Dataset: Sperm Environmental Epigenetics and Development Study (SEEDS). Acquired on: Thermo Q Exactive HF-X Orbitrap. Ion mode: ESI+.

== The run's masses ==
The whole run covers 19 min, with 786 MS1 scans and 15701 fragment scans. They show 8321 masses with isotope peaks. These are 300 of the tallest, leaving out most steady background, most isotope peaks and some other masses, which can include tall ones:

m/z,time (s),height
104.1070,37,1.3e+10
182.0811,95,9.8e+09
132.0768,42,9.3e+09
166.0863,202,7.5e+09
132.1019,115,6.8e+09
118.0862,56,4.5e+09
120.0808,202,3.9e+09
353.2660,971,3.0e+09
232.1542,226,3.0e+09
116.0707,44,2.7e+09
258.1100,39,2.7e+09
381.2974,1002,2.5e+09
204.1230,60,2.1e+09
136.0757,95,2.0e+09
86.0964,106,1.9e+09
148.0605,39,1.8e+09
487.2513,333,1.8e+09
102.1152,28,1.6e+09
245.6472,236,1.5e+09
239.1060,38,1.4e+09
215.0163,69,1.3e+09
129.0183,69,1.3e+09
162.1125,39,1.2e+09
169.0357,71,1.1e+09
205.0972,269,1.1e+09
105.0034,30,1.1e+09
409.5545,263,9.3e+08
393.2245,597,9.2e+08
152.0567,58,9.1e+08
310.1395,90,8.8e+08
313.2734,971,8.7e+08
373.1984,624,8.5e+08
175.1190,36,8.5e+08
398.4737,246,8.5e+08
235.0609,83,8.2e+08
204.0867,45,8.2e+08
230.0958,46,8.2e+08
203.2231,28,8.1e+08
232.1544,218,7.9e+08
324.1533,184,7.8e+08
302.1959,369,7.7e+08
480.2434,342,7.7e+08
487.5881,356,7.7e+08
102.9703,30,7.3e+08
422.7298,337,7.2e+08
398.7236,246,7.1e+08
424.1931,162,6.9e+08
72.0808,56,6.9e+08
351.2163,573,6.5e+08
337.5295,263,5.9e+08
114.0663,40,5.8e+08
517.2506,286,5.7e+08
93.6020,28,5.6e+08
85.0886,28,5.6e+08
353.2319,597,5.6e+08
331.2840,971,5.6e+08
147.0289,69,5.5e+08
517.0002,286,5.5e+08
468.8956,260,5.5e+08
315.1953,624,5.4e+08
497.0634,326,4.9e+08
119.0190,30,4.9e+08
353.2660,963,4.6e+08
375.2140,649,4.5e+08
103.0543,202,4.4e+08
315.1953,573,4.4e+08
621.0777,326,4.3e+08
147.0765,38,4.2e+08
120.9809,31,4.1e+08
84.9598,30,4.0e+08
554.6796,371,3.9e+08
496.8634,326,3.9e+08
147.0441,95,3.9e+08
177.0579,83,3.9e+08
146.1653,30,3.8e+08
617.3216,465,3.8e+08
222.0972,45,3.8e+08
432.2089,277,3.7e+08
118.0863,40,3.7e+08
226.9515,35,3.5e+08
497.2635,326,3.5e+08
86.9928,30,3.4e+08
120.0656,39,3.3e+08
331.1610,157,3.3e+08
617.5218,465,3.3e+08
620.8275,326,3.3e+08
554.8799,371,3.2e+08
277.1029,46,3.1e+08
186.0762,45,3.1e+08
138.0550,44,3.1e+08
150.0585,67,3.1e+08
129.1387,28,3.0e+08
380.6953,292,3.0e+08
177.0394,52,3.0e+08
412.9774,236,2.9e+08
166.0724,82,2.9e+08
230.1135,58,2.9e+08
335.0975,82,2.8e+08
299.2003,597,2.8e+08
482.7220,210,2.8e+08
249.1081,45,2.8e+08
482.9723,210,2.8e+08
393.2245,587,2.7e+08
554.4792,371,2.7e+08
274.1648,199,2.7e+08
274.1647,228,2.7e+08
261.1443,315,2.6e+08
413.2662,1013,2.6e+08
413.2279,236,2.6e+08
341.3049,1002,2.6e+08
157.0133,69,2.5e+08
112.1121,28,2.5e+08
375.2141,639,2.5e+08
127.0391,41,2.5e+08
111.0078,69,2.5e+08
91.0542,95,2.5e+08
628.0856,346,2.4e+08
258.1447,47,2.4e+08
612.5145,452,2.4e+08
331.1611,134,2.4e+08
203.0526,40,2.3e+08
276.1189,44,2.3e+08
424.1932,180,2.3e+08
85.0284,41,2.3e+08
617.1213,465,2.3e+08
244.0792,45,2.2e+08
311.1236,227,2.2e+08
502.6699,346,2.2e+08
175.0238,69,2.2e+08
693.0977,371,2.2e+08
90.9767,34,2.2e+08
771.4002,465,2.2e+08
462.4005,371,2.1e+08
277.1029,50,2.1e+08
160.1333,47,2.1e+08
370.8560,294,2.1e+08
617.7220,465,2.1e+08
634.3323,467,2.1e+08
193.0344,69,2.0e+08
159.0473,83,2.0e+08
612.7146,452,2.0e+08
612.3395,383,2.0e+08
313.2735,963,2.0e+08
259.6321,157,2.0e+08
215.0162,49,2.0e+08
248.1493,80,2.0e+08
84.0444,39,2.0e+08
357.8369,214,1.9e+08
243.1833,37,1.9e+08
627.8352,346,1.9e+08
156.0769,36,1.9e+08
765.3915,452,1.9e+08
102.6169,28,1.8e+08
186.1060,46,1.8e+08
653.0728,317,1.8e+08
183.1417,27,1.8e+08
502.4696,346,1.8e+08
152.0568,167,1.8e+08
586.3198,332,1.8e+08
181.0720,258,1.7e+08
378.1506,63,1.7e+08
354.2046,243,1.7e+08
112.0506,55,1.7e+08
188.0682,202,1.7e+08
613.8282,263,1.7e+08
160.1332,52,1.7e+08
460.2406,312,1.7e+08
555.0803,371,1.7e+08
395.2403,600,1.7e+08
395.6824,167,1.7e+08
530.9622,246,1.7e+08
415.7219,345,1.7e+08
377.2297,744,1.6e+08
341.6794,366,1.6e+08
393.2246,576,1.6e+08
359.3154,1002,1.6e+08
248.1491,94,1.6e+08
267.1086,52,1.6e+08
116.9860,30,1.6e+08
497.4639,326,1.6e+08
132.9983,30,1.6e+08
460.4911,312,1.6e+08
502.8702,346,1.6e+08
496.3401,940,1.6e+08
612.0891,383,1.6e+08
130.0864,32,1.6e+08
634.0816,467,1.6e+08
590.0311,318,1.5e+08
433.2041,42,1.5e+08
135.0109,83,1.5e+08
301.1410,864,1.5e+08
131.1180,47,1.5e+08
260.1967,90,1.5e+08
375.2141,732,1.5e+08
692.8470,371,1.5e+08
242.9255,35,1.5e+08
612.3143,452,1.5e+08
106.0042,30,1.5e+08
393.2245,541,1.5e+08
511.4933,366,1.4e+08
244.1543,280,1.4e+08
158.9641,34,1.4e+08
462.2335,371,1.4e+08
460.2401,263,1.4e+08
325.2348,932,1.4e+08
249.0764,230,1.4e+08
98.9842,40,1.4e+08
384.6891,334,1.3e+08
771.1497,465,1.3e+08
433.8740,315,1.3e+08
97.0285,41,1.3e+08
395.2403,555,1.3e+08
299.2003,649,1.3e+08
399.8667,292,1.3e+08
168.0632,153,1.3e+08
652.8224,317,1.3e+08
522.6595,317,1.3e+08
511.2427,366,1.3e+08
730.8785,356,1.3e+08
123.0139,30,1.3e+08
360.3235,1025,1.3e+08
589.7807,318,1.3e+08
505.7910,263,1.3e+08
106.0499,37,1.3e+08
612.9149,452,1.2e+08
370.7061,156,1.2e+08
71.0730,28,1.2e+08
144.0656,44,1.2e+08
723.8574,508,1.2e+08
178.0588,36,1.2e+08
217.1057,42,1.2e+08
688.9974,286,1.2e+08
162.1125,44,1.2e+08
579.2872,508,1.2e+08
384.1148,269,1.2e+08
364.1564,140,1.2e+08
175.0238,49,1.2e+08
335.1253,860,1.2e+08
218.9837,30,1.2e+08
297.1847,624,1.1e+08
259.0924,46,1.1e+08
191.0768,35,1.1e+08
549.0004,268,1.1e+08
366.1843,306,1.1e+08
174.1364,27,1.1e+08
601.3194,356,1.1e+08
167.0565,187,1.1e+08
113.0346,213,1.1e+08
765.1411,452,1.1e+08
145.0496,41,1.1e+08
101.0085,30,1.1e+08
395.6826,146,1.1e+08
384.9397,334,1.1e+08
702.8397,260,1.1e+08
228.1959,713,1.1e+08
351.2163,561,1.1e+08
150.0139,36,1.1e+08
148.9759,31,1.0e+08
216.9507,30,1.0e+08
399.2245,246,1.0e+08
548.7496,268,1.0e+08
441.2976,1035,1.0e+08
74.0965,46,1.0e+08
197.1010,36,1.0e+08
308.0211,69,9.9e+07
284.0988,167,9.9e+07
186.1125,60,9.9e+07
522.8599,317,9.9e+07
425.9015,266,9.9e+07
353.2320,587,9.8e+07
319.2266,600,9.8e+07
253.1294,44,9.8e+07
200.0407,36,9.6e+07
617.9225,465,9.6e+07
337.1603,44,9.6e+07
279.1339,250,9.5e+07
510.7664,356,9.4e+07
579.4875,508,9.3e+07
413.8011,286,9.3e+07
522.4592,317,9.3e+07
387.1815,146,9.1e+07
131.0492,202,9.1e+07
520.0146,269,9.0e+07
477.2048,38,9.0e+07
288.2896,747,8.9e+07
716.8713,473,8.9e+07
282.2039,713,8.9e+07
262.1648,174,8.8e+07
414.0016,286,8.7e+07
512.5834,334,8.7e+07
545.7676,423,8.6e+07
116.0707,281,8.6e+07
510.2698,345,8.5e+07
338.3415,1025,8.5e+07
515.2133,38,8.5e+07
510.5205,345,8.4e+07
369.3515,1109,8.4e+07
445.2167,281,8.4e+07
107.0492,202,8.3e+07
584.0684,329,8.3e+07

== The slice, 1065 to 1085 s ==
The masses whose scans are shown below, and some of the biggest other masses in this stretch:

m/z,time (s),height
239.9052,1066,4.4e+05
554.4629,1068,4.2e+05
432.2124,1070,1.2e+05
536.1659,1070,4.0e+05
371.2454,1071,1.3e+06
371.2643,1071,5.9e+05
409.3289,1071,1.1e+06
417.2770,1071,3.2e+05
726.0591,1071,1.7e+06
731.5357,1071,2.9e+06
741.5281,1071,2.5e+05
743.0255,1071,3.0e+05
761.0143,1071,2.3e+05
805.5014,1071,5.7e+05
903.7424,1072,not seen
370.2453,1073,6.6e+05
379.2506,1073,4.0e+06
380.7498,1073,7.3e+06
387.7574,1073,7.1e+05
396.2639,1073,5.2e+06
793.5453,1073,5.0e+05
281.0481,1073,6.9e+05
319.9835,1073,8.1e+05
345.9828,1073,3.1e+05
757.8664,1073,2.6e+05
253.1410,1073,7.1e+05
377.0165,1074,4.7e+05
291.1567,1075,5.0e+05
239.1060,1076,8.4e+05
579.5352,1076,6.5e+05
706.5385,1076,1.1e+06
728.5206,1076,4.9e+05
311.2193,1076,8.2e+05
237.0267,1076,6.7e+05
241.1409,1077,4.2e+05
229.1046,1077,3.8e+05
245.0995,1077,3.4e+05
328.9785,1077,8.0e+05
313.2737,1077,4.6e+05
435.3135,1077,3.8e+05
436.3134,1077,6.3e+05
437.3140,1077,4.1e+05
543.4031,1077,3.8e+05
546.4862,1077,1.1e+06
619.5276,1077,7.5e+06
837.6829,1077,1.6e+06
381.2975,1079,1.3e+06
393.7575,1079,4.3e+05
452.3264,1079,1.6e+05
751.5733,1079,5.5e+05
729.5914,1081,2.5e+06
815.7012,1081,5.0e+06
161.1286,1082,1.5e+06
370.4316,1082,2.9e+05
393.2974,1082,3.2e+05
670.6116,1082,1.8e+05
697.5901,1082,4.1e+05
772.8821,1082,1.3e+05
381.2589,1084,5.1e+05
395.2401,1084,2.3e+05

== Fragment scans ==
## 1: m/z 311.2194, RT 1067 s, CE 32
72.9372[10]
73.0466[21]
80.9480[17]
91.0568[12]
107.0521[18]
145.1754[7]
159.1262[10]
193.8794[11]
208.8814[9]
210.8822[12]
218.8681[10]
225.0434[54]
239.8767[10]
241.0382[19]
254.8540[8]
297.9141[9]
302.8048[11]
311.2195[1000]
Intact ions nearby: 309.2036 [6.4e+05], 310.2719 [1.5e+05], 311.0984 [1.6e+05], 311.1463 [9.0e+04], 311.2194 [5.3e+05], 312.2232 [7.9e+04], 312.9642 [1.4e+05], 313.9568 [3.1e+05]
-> Likely magnesium adduct ion: MgC18H32ONa+. Confidence 0.97.

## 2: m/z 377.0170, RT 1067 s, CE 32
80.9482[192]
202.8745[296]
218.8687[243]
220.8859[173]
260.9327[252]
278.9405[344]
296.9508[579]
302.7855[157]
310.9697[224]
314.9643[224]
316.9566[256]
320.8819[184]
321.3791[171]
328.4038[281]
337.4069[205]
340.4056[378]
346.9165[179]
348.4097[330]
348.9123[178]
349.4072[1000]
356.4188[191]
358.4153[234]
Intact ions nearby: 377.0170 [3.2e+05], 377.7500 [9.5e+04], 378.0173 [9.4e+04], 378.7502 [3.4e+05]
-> Likely inorganic or metal-containing ion. This scan alone may not settle the call. Confidence 0.78.

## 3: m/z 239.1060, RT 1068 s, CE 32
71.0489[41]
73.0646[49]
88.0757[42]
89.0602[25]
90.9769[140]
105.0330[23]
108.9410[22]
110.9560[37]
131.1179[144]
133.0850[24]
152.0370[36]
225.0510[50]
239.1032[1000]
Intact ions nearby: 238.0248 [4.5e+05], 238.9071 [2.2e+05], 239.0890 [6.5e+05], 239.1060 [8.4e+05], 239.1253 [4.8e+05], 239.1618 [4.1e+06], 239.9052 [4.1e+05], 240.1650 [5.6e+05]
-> Tentatively 4-(2-Hydroxyethyl)-1-piperazineethanesulfonic acid, O=S(=O)(O)CCN1CCN(CCO)CC1 (C8H18N2O4S, [M+H]+). The call may need more than this one scan. Confidence 0.51. The spectrum may be mixed.
Ranked candidates for C8H18N2O4S [M+H]+: 4-(2-Hydroxyethyl)-1-piperazineethanesulfonic acid, O=S(=O)(O)CCN1CCN(CCO)CC1, p=51%; not listed, p=49%
Assigned peaks: 152.0370: C4H10NO3S+ (loss of C4H9NO); 131.1179: C6H15N2O+ (loss of C2H4O3S); 105.0330: C7H5O+; 89.0602: C4H9O2+ (loss of C4H10N2O2S); 88.0757: C4H10NO+ (loss of C4H9NO3S); 73.0646: C4H9O+ (loss of C4H10N2O3S); 71.0489: C4H7O+ (loss of C4H12N2O3S)

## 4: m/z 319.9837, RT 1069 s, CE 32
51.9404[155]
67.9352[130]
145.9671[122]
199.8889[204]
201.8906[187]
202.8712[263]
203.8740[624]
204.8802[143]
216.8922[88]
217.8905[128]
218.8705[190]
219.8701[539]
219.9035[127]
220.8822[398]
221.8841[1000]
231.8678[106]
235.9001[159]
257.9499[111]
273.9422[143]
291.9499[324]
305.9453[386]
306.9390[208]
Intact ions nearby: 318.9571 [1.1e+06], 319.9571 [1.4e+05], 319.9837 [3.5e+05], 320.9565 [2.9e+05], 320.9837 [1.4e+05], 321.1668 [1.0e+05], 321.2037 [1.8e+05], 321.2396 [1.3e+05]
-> Likely inorganic or metal-containing ion. Confidence 0.80.

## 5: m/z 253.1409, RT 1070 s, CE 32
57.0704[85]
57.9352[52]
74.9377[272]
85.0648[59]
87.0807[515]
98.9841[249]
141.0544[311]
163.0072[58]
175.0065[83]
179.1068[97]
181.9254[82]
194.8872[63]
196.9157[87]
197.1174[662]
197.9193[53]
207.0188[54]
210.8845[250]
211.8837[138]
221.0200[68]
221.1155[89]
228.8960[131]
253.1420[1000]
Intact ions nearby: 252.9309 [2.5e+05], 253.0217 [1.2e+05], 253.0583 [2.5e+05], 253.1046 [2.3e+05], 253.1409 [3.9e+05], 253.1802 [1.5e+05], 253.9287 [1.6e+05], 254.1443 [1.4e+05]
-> Fragments with one fitting formula: 87.0807 C5H11O+, 85.0648 C5H9O+, 57.0704 C4H9+. No confident formula. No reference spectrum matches. The spectrum may be mixed.

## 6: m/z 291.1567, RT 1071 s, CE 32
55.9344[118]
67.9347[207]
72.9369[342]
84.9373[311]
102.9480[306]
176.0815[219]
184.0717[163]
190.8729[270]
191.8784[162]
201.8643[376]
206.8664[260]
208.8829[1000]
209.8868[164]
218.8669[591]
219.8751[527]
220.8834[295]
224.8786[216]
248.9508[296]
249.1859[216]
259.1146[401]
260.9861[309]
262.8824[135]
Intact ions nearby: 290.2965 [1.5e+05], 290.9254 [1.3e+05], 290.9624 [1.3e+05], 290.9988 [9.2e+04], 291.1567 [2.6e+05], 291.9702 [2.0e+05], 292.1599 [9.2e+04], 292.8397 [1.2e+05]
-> Likely inorganic or metal-containing ion. Confidence 0.80. The spectrum may be mixed.

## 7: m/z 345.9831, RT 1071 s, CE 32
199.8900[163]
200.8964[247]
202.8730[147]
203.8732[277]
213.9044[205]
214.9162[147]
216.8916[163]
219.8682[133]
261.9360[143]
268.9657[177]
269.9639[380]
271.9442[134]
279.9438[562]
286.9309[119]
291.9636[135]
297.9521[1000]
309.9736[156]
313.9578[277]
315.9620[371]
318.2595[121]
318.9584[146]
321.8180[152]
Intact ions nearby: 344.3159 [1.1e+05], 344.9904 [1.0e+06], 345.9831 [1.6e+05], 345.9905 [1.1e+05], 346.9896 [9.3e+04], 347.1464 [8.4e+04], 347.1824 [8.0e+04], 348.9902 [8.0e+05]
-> Likely inorganic or metal-containing ion. Confidence 0.80.

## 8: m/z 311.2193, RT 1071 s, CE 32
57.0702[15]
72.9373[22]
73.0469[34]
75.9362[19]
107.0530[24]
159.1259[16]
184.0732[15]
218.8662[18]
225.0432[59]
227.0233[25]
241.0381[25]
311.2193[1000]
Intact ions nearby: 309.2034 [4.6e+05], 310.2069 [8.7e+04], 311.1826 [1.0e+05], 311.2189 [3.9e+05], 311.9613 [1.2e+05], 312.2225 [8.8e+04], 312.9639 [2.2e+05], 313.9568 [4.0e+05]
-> Likely magnesium adduct ion: MgC18H32ONa+. Confidence 0.97.

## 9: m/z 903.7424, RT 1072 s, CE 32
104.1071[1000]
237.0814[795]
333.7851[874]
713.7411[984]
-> Ion formula C57H100NaO6+; adduct and structure open. This scan alone may not settle the call.

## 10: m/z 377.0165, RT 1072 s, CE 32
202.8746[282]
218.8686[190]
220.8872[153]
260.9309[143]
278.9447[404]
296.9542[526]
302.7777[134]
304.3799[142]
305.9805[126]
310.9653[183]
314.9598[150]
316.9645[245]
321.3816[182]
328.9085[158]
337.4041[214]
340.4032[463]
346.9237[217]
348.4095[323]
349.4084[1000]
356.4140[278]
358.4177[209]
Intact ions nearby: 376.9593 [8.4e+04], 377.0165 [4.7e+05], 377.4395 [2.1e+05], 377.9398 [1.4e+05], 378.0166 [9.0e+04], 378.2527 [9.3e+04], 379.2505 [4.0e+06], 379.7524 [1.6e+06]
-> Likely inorganic or metal-containing ion. This scan alone may not settle the call. Confidence 0.78.

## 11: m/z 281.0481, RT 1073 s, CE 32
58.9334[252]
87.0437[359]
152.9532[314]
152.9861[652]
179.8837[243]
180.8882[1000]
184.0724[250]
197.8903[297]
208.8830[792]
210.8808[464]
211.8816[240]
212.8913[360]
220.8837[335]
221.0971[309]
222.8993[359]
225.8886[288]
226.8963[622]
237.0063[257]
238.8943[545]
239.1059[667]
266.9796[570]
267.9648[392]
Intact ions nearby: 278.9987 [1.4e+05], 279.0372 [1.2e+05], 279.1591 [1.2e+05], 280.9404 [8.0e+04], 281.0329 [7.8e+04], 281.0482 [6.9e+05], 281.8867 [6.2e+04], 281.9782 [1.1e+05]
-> Likely inorganic or metal-containing ion. Confidence 0.80.

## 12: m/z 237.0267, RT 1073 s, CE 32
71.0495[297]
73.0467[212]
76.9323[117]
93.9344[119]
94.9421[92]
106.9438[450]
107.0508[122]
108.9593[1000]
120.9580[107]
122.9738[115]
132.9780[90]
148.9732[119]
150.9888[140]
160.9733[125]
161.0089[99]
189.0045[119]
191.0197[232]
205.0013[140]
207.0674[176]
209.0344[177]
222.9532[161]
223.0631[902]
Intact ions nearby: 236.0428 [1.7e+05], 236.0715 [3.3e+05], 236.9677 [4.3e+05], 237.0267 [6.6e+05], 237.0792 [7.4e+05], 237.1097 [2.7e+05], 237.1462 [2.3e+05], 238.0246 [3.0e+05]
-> Fragments with one fitting formula: 71.0495 C4H7O+. No confident formula. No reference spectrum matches. The spectrum may be mixed.

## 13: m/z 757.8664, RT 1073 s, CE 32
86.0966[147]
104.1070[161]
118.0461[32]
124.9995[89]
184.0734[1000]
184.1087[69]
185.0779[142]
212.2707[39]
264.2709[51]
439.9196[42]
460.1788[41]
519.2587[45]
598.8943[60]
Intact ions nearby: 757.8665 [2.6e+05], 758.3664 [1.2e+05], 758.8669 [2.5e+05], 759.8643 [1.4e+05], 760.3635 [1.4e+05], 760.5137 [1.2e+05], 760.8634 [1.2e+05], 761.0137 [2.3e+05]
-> Fragments with one fitting formula: 104.1070 C5H14NO+, 86.0966 C5H12N+. No confident formula. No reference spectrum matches.

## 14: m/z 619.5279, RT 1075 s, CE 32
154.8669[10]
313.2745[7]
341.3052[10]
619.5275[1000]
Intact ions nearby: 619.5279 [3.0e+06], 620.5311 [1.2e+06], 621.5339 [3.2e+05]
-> Likely formula C37H72O5 ([M+Na]+, ion C37H72NaO5+). This scan alone may not settle the call. Confidence 0.89.
Assigned peaks: 619.5275: C37H72NaO5+ (precursor); 341.3052: C21H41O3+; 313.2745: C19H37O3+

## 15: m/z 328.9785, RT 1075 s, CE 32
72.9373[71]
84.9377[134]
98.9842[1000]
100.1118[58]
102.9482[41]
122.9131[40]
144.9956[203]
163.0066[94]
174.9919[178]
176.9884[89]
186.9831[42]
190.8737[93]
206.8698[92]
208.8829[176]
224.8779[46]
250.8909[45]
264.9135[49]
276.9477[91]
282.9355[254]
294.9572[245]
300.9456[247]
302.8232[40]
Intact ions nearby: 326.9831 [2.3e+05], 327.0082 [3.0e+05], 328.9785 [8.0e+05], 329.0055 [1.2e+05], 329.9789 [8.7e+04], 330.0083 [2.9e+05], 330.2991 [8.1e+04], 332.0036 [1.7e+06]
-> Likely inorganic or metal-containing ion. Confidence 0.80.

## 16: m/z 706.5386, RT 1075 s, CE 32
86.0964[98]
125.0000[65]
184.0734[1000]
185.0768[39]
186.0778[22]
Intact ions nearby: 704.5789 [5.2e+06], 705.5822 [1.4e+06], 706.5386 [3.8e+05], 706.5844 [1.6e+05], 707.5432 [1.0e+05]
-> phosphatidylcholine; PC 30:0; C38H76NO8P; [M+H]+. Sum composition; the individual chains are not resolved.
Assigned peaks: 184.0734: C5H15NO4P+; 125.0000: C2H6O4P+; 86.0964: C5H12N+

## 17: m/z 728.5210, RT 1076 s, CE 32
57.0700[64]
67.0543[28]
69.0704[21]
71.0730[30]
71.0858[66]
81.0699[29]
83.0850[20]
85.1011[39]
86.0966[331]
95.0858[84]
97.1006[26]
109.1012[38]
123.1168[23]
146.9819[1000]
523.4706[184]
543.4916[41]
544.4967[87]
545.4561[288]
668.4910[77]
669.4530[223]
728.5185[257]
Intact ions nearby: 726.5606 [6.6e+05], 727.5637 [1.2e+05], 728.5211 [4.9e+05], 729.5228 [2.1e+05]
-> Comes out with scan 16, and together they fit one molecule, C38H76NO8P, as [M+H]+ there and [M+Na]+ here. That would make the ion C38H76NNaO8P+.
Assigned peaks: 728.5185: C38H76NNaO8P+ (precursor); 543.4916: C33H68O3P+ (loss of C5H8NNaO5); 146.9819: C2H5NaO4P+; 95.0858: C7H11+; 86.0966: C5H12N+; 71.0858: C5H11+; 57.0700: C4H9+

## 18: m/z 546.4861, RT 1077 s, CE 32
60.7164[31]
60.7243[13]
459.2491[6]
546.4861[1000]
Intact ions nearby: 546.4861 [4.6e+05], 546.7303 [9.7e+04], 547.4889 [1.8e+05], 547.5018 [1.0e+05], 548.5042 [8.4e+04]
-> Ion formula C33H65NNaO3+; adduct and structure open. This ion alone may not settle the call.

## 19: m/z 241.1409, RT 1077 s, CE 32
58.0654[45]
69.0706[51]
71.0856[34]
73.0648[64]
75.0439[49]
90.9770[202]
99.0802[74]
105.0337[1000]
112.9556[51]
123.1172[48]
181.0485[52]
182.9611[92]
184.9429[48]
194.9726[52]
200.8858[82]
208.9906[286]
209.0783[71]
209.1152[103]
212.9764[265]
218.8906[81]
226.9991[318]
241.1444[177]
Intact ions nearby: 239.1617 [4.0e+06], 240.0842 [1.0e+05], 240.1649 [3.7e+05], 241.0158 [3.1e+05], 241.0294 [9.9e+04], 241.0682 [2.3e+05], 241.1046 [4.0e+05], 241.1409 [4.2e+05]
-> Fragments with one fitting formula: 99.0802 C6H11O+, 73.0648 C4H9O+. No confident formula. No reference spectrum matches. The spectrum may be mixed.

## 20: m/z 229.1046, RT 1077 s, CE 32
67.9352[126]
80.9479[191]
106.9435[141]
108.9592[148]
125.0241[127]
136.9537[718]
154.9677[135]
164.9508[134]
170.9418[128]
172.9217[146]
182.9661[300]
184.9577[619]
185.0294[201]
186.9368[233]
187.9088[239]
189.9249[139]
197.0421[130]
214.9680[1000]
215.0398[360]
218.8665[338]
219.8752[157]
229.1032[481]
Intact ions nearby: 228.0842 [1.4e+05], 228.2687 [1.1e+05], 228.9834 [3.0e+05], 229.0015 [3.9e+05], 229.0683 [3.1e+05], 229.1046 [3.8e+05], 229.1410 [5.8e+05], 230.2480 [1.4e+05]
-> Likely inorganic or metal-containing ion. Confidence 0.80. The spectrum may be mixed.

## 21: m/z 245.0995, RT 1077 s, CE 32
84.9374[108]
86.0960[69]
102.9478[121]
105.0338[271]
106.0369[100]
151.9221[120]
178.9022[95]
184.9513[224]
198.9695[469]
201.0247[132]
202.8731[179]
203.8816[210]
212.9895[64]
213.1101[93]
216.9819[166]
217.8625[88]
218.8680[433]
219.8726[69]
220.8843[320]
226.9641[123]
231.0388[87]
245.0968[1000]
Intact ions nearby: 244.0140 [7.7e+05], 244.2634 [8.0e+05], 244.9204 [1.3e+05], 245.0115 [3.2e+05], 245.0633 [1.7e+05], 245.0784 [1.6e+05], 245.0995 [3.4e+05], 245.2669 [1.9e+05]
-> Fragments with one fitting formula: 86.0960 C5H12N+. No confident formula. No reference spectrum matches. The spectrum may be mixed.

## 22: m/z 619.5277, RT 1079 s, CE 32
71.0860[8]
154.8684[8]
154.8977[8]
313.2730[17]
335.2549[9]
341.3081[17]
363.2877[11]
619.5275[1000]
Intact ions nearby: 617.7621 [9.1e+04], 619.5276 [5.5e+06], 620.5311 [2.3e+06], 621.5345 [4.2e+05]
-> Ion formula C37H72NaO5+; adduct and structure open. Confidence 0.98. Class: Glycerolipids.
Assigned peaks: 619.5275: C37H72NaO5+ (precursor); 363.2877: C21H40NaO3+; 335.2549: C19H36NaO3+; 313.2730: C19H37O3+; 71.0860: C5H11+

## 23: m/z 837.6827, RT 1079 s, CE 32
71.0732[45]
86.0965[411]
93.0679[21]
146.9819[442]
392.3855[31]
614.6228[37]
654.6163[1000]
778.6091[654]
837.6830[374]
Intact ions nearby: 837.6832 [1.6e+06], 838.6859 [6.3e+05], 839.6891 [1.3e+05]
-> Likely the lipid SM 42:1;O2 (C47H95N2O6P, [M+Na]+). Confidence 0.84.
Assigned peaks: 837.6830: C47H95N2NaO6P+ (precursor); 778.6091: C44H86NNaO6P+ (loss of C3H9N); 654.6163: C42H81NNaO2+ (loss of C5H14NO4P); 146.9819: C2H5NaO4P+; 86.0965: C5H12N+

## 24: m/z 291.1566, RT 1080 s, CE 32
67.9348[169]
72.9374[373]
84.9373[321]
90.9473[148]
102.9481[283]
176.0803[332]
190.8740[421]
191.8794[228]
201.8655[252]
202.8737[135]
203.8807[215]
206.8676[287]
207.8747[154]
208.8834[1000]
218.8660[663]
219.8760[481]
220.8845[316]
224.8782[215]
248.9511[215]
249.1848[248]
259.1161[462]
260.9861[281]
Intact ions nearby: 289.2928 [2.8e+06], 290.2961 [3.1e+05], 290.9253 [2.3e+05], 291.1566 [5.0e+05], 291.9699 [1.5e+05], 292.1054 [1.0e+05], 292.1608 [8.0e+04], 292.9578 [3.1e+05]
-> Likely inorganic or metal-containing ion. Confidence 0.80.

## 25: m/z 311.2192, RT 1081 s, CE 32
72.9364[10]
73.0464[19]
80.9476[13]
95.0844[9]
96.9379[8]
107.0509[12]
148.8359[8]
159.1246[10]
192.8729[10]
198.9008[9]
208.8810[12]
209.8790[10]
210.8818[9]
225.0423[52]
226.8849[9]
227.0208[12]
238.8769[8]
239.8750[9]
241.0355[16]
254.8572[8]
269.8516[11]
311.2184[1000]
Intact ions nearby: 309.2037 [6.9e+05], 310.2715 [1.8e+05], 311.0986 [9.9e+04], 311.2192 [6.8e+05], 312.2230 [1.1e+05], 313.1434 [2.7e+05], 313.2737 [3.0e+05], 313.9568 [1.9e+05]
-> Likely magnesium adduct ion: MgC18H32ONa+. This scan alone may not settle the call. Confidence 0.95.

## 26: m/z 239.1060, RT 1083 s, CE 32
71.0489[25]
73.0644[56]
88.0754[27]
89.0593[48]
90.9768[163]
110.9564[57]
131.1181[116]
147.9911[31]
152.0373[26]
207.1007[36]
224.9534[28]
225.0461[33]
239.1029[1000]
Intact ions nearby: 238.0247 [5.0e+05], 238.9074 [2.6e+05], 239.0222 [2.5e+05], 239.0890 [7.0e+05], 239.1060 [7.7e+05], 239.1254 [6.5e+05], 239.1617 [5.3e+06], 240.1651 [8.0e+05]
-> Tentative composition C8H19N2O4S+. The call may need more than this one scan. The spectrum may be mixed.

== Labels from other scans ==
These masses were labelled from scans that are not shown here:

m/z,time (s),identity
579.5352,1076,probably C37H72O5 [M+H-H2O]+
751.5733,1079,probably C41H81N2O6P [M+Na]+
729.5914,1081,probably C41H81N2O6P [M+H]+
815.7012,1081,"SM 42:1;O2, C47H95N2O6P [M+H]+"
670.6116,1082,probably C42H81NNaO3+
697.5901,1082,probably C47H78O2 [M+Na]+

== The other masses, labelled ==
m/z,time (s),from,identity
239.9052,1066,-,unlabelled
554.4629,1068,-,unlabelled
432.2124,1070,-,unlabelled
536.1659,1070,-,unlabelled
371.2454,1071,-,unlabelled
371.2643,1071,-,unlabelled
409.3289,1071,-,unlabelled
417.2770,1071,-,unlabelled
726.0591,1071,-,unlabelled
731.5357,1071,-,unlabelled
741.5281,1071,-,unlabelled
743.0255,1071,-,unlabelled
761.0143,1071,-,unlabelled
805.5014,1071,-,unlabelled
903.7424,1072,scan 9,"probably C57H100NaO6+ (not in the survey scan, so doubtful)"
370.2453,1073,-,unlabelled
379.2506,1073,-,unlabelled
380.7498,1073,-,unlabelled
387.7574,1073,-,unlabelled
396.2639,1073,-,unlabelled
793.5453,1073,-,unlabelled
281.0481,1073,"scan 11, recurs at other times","probably an inorganic or metal-containing ion (perhaps background, or a peak's tail)"
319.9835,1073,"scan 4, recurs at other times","probably an inorganic or metal-containing ion (perhaps background, or a peak's tail)"
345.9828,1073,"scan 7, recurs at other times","probably an inorganic or metal-containing ion (perhaps background, or a peak's tail)"
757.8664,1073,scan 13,unlabelled
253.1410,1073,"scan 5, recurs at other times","unlabelled (perhaps background, or a peak's tail)"
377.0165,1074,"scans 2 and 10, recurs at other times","probably an inorganic or metal-containing ion (perhaps background, or a peak's tail)"
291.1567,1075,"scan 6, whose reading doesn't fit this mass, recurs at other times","unlabelled (perhaps background, or a peak's tail)"
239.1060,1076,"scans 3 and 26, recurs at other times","tentatively 4-(2-Hydroxyethyl)-1-piperazineethanesulfonic acid, C8H18N2O4S [M+H]+ (the spectrum may be mixed), usually a lab contaminant (perhaps background, or a peak's tail)"
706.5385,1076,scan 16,"PC 30:0, C38H76NO8P [M+H]+"
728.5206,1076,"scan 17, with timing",probably [M+Na]+ of the molecule that gives 706.5385 (PC 30:0)
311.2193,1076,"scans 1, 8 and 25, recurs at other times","probably a magnesium adduct ion (perhaps background, or a peak's tail)"
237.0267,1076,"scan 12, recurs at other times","unlabelled (perhaps background, or a peak's tail)"
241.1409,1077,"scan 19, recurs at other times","unlabelled (perhaps background, or a peak's tail)"
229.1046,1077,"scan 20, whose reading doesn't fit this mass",unlabelled
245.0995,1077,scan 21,unlabelled
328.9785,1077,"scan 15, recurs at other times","probably an inorganic or metal-containing ion (perhaps background, or a peak's tail)"
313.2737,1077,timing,probably an in-source fragment of the molecule that gives 619.5276 (C37H72O5)
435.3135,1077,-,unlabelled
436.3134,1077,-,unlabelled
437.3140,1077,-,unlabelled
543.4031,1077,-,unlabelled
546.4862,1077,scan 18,probably C33H65NNaO3+
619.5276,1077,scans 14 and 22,probably C37H72O5 [M+Na]+
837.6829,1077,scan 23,"likely SM 42:1;O2, C47H95N2O6P [M+Na]+"
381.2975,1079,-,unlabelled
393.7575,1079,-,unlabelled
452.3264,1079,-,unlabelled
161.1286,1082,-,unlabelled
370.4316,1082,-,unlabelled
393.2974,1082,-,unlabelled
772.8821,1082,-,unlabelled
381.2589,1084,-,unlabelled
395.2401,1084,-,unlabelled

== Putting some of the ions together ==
- At 1076 s, 2 masses probably come from one molecule, PC 30:0 (C38H76NO8P): 706.5385 [M+H]+ and 728.5206 [M+Na]+.
- At 1077 s, 2 masses probably come from one molecule, C37H72O5: 619.5276 [M+Na]+ and 313.2737 fragment.